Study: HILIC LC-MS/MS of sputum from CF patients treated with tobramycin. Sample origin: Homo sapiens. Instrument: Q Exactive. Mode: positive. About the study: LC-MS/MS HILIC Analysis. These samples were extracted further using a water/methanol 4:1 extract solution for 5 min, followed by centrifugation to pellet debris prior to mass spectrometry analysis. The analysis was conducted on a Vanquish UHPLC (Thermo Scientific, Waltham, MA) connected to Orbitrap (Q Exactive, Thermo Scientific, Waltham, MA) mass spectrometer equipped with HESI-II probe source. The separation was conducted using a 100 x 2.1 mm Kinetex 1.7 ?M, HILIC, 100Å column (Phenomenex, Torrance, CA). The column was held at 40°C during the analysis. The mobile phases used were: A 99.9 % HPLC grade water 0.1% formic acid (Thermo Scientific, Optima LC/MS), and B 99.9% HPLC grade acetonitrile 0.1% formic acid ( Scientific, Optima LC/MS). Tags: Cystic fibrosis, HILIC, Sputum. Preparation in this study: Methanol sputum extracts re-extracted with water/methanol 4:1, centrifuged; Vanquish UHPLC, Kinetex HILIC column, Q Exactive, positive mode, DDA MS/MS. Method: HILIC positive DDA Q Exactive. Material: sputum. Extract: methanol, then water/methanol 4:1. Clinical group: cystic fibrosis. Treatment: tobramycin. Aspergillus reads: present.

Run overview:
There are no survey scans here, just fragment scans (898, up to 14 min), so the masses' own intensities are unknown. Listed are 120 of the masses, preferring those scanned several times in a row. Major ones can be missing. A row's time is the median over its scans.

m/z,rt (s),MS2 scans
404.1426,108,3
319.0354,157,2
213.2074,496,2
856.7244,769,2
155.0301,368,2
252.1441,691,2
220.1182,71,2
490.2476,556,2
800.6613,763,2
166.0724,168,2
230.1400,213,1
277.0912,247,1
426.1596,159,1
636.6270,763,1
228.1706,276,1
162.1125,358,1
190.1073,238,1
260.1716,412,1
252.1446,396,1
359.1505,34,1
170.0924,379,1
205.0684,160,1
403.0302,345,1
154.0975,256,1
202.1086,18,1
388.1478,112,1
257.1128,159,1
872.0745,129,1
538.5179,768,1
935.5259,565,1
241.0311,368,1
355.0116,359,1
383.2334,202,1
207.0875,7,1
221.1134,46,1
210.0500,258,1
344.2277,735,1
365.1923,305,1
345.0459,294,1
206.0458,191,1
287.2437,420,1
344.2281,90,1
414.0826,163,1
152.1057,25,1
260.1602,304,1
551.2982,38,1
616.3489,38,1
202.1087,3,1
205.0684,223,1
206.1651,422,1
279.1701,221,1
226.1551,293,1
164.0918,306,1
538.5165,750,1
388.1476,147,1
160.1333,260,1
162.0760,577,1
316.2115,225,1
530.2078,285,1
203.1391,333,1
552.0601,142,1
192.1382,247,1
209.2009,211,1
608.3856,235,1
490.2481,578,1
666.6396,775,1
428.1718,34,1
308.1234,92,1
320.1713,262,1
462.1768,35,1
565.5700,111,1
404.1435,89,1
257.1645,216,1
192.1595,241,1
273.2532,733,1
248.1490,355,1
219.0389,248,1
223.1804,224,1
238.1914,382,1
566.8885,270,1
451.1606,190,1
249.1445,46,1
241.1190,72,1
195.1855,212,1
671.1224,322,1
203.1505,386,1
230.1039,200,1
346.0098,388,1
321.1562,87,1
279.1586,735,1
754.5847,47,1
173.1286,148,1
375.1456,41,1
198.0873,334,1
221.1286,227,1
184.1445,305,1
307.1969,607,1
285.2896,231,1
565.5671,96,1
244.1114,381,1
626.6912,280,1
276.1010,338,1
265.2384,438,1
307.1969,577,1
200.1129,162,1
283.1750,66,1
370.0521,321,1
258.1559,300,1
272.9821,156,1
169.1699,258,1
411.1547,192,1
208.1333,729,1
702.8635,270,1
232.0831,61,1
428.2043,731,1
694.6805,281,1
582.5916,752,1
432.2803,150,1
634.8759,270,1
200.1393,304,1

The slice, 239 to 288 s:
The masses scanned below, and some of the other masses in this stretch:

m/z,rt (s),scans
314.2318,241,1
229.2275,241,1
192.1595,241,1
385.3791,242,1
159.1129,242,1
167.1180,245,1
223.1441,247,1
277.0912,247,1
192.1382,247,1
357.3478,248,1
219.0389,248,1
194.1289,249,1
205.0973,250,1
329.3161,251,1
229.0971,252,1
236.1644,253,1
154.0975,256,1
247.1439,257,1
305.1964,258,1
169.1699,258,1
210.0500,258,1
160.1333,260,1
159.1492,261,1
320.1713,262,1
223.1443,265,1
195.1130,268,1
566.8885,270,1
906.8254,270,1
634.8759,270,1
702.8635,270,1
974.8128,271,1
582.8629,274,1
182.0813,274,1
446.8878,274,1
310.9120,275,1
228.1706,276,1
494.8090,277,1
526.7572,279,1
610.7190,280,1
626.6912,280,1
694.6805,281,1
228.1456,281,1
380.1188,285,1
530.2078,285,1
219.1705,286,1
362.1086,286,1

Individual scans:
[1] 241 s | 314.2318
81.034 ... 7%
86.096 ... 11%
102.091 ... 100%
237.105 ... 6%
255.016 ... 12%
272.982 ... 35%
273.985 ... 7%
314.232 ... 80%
Small ions: 102.091 C5H12NO+, 86.096 C5H12N+, 81.034 C5H5O+.

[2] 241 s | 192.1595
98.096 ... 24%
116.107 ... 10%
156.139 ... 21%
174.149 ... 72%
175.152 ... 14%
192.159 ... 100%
[M+H]+ of Triisopropanolamine (C9H21NO3); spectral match. CC(O)CN(CC(C)O)CC(C)O.
Peaks: 192.159: C9H22NO3+ (precursor); 174.149: C9H20NO2+ (H2O lost); 156.139: C9H18NO+ (2 H2O lost); 116.107: C6H14NO+ (C3H8O2 lost); 98.096: C6H12N+

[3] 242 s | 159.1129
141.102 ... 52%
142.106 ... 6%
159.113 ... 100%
Likely formula C7H14N2O2 ([M+H]+, ion C7H15N2O2+). (p = 0.92).
Peaks: 159.113: C7H15N2O2+ (precursor); 141.102: C7H13N2O+ (H2O lost)

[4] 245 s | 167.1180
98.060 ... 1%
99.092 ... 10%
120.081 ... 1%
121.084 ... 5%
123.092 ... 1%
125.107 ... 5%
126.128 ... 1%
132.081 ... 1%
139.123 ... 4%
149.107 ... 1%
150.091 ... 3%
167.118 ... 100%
Composition C9H15N2O+; not identified further. (p = 1.00).
Peaks: 167.118: C9H15N2O+ (precursor); 150.091: C9H12NO+ (NH3 lost); 149.107: C9H13N2+ (H2O lost); 139.123: C8H15N2+ (CO lost); 132.081: C9H10N+ (H2O + NH3 lost); 125.107: C7H13N2+ (C2H2O lost); 123.092: C7H11N2+ (C2H4O lost); 120.081: C8H10N+ (CH5NO lost); 99.092: C5H11N2+ (C4H4O lost); 98.060: C5H8NO+ (C4H7N lost)

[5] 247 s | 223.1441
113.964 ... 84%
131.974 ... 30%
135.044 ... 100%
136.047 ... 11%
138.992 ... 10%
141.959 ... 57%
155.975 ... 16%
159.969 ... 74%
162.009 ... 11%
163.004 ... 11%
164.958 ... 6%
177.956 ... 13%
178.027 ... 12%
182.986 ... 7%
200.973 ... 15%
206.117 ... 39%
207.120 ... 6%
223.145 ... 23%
Tentative composition C12H19N2O2+. Much of the strong signal is not assigned to this ion.

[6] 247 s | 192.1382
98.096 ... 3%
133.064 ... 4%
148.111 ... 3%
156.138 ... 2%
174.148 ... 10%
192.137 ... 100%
Likely formula C12H17NO ([M+H]+, ion C12H18NO+).

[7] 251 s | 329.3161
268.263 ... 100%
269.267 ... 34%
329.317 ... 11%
Composition C19H41N2O2+; not identified further. (p = 0.92).
Peaks: 329.317: C19H41N2O2+ (precursor); 268.263: C17H34NO+ (C2H7NO lost)
Candidates for C19H40N2O2 [M+H]+, with the chance of each: N,N-dimethyl-3-(tetradecanoylamino)propan-1-amine oxide, CCCCCCCCCCCCCC(=O)NCCC[N+](C)(C)[O-] 0.17; 6-(2-hydroxyethylamino)-N-undecylhexanamide, CCCCCCCCCCCNC(=O)CCCCCNCCO 0.03; other 0.80

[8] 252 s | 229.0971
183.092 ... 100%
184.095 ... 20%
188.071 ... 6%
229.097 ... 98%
Tentative composition C13H13N2O2+. (p = 0.76).
Peaks: 229.097: C13H13N2O2+ (precursor); 188.071: C11H10NO2+ (C2H3N lost); 183.092: C12H11N2+ (CH2O2 lost)

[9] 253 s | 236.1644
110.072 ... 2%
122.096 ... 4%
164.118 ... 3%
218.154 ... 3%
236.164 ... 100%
Composition C14H22NO2+; not identified further. (p = 0.98).
Peaks: 236.164: C14H22NO2+ (precursor); 218.154: C14H20NO+ (H2O lost); 122.096: C8H12N+

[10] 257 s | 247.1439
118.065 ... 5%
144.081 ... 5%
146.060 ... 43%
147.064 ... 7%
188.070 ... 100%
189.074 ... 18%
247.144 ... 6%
Composition C14H19N2O2+; not identified further. (p = 1.00).
Peaks: 247.144: C14H19N2O2+ (precursor); 188.070: C11H10NO2+ (C3H9N lost); 146.060: C9H8NO+; 144.081: C10H10N+; 118.065: C8H8N+

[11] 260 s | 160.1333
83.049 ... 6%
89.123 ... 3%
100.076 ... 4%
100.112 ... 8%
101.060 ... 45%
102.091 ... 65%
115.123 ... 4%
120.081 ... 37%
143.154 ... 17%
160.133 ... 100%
Composition C8H18NO2+; not identified further. (p = 0.99).
Peaks: 160.133: C8H18NO2+ (precursor); 102.091: C5H12NO+ (C3H6O lost); 101.060: C5H9O2+ (C3H9N lost); 100.112: C6H14N+ (C2H4O2 lost); 100.076: C5H10NO+ (C3H8O lost); 83.049: C5H7O+

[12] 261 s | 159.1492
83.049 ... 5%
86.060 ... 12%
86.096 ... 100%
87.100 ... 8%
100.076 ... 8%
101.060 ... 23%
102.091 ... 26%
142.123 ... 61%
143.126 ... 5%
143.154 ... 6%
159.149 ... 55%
Tentative: C3:0 Cadaverine (C8H18N2O, [M+H]+), C(N)CCCCNC(=O)CC, or a close isomer.
Peaks: 159.149: C8H19N2O+ (precursor); 142.123: C8H16NO+ (NH3 lost); 86.096: C5H12N+ (C3H7NO lost); 86.060: C4H8NO+ (C4H11N lost)

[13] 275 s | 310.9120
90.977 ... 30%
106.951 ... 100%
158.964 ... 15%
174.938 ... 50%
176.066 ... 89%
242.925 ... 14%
Likely inorganic or metal-containing ion. (p = 0.80)

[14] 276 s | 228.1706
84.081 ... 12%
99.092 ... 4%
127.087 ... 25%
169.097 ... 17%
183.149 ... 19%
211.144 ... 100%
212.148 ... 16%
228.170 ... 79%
Likely formula C11H21N3O2 ([M+H]+, ion C11H22N3O2+). (p = 0.90).
Peaks: 228.170: C11H22N3O2+ (precursor); 211.144: C11H19N2O2+ (NH3 lost); 183.149: C10H19N2O+ (CH3NO lost); 169.097: C8H13N2O2+ (C3H9N lost); 127.087: C6H11N2O+; 99.092: C5H11N2+; 84.081: C5H10N+
Candidates for C11H21N3O2 [M+H]+, with the chance of each: 3-(4-aminobutyl)-6-propan-2-ylpiperazine-2,5-dione, CC(C)C1NC(=O)C(CCCCN)NC1=O (in silico) 0.18; other 0.82

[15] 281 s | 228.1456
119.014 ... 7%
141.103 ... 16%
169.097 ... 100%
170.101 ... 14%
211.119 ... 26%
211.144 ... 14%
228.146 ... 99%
Likely formula C9H17N5O2 ([M+H]+, ion C9H18N5O2+). (p = 0.89). Likely class: Carboxylic acids and derivatives.
Peaks: 228.146: C9H18N5O2+ (precursor); 211.119: C9H15N4O2+ (NH3 lost); 169.097: C8H13N2O2+ (CH5N3 lost); 141.103: C7H13N2O+ (C2H5N3O lost)
Candidates for C9H17N5O2 [M+H]+, with the chance of each: CC1NC(=O)C(CCCNC(=N)N)NC1=O (in silico) 0.13; other 0.87

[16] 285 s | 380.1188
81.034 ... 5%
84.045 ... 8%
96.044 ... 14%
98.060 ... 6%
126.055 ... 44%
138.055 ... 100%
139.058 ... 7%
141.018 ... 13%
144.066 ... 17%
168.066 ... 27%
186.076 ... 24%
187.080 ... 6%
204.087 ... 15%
Composition C14H22NO11+; not identified further. (p = 0.99). Likely class: Organooxygen compounds.
Peaks: 204.087: C8H14NO5+; 186.076: C8H12NO4+; 168.066: C8H10NO3+; 144.066: C6H10NO3+; 141.018: C6H5O4+; 138.055: C7H8NO2+; 126.055: C6H8NO2+; 98.060: C5H8NO+; 96.044: C5H6NO+; 84.045: C4H6NO+; 81.034: C5H5O+

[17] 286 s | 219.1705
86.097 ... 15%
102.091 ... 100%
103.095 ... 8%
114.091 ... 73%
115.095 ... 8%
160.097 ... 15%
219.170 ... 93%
Tentative composition C10H23N2O3+. (p = 0.73).
Peaks: 219.170: C10H23N2O3+ (precursor); 160.097: C7H14NO3+ (C3H9N lost); 114.091: C6H12NO+; 102.091: C5H12NO+; 86.097: C5H12N+

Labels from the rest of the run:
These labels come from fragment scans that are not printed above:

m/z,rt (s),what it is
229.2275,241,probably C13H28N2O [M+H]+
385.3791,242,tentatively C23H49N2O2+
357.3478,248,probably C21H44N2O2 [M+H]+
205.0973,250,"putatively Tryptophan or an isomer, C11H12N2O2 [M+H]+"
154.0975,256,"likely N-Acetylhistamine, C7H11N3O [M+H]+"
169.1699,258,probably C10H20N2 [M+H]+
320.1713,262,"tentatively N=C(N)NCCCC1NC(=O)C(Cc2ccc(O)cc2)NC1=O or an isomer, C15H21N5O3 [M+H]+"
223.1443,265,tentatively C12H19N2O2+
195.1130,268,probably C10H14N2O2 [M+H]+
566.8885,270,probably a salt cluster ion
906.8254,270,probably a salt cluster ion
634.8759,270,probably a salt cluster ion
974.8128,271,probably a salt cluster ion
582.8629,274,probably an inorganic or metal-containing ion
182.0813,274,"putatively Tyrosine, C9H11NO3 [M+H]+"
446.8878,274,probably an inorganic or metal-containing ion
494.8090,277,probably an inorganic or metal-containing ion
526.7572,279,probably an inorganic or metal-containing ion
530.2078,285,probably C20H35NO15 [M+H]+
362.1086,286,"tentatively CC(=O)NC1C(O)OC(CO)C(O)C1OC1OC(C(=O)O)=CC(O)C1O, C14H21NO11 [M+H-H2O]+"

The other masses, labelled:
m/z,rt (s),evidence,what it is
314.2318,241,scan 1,unassigned
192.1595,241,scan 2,"putatively Triisopropanolamine, C9H21NO3 [M+H]+, usually a lab contaminant"
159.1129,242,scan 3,probably C7H14N2O2 [M+H]+
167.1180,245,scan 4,C9H15N2O+
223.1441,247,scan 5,tentatively C12H19N2O2+ (the spectrum may be mixed)
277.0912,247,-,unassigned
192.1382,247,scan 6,probably C12H17NO [M+H]+
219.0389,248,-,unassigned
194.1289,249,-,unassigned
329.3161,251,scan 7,C19H41N2O2+
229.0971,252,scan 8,tentatively C13H13N2O2+
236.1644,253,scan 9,C14H22NO2+
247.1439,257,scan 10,C14H19N2O2+
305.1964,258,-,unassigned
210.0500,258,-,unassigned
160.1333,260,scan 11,C8H18NO2+
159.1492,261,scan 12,"tentatively C3:0 Cadaverine or an isomer, C8H18N2O [M+H]+"
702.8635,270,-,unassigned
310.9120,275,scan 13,probably an inorganic or metal-containing ion
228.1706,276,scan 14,probably C11H21N3O2 [M+H]+
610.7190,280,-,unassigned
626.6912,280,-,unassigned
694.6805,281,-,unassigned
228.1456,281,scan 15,probably C9H17N5O2 [M+H]+
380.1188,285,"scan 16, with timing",probably [M+H]+ of the molecule that gives 362.1086 (C14H21NO11)
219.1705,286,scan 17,tentatively C10H23N2O3+

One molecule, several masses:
- At 286 s, 2 masses probably come from one molecule, tentatively CC(=O)NC1C(O)OC(CO)C(O)C1OC1OC(C(=O)O)=CC(O)C1O (C14H21NO11): 362.1086 [M+H-H2O]+ and 380.1188 [M+H]+.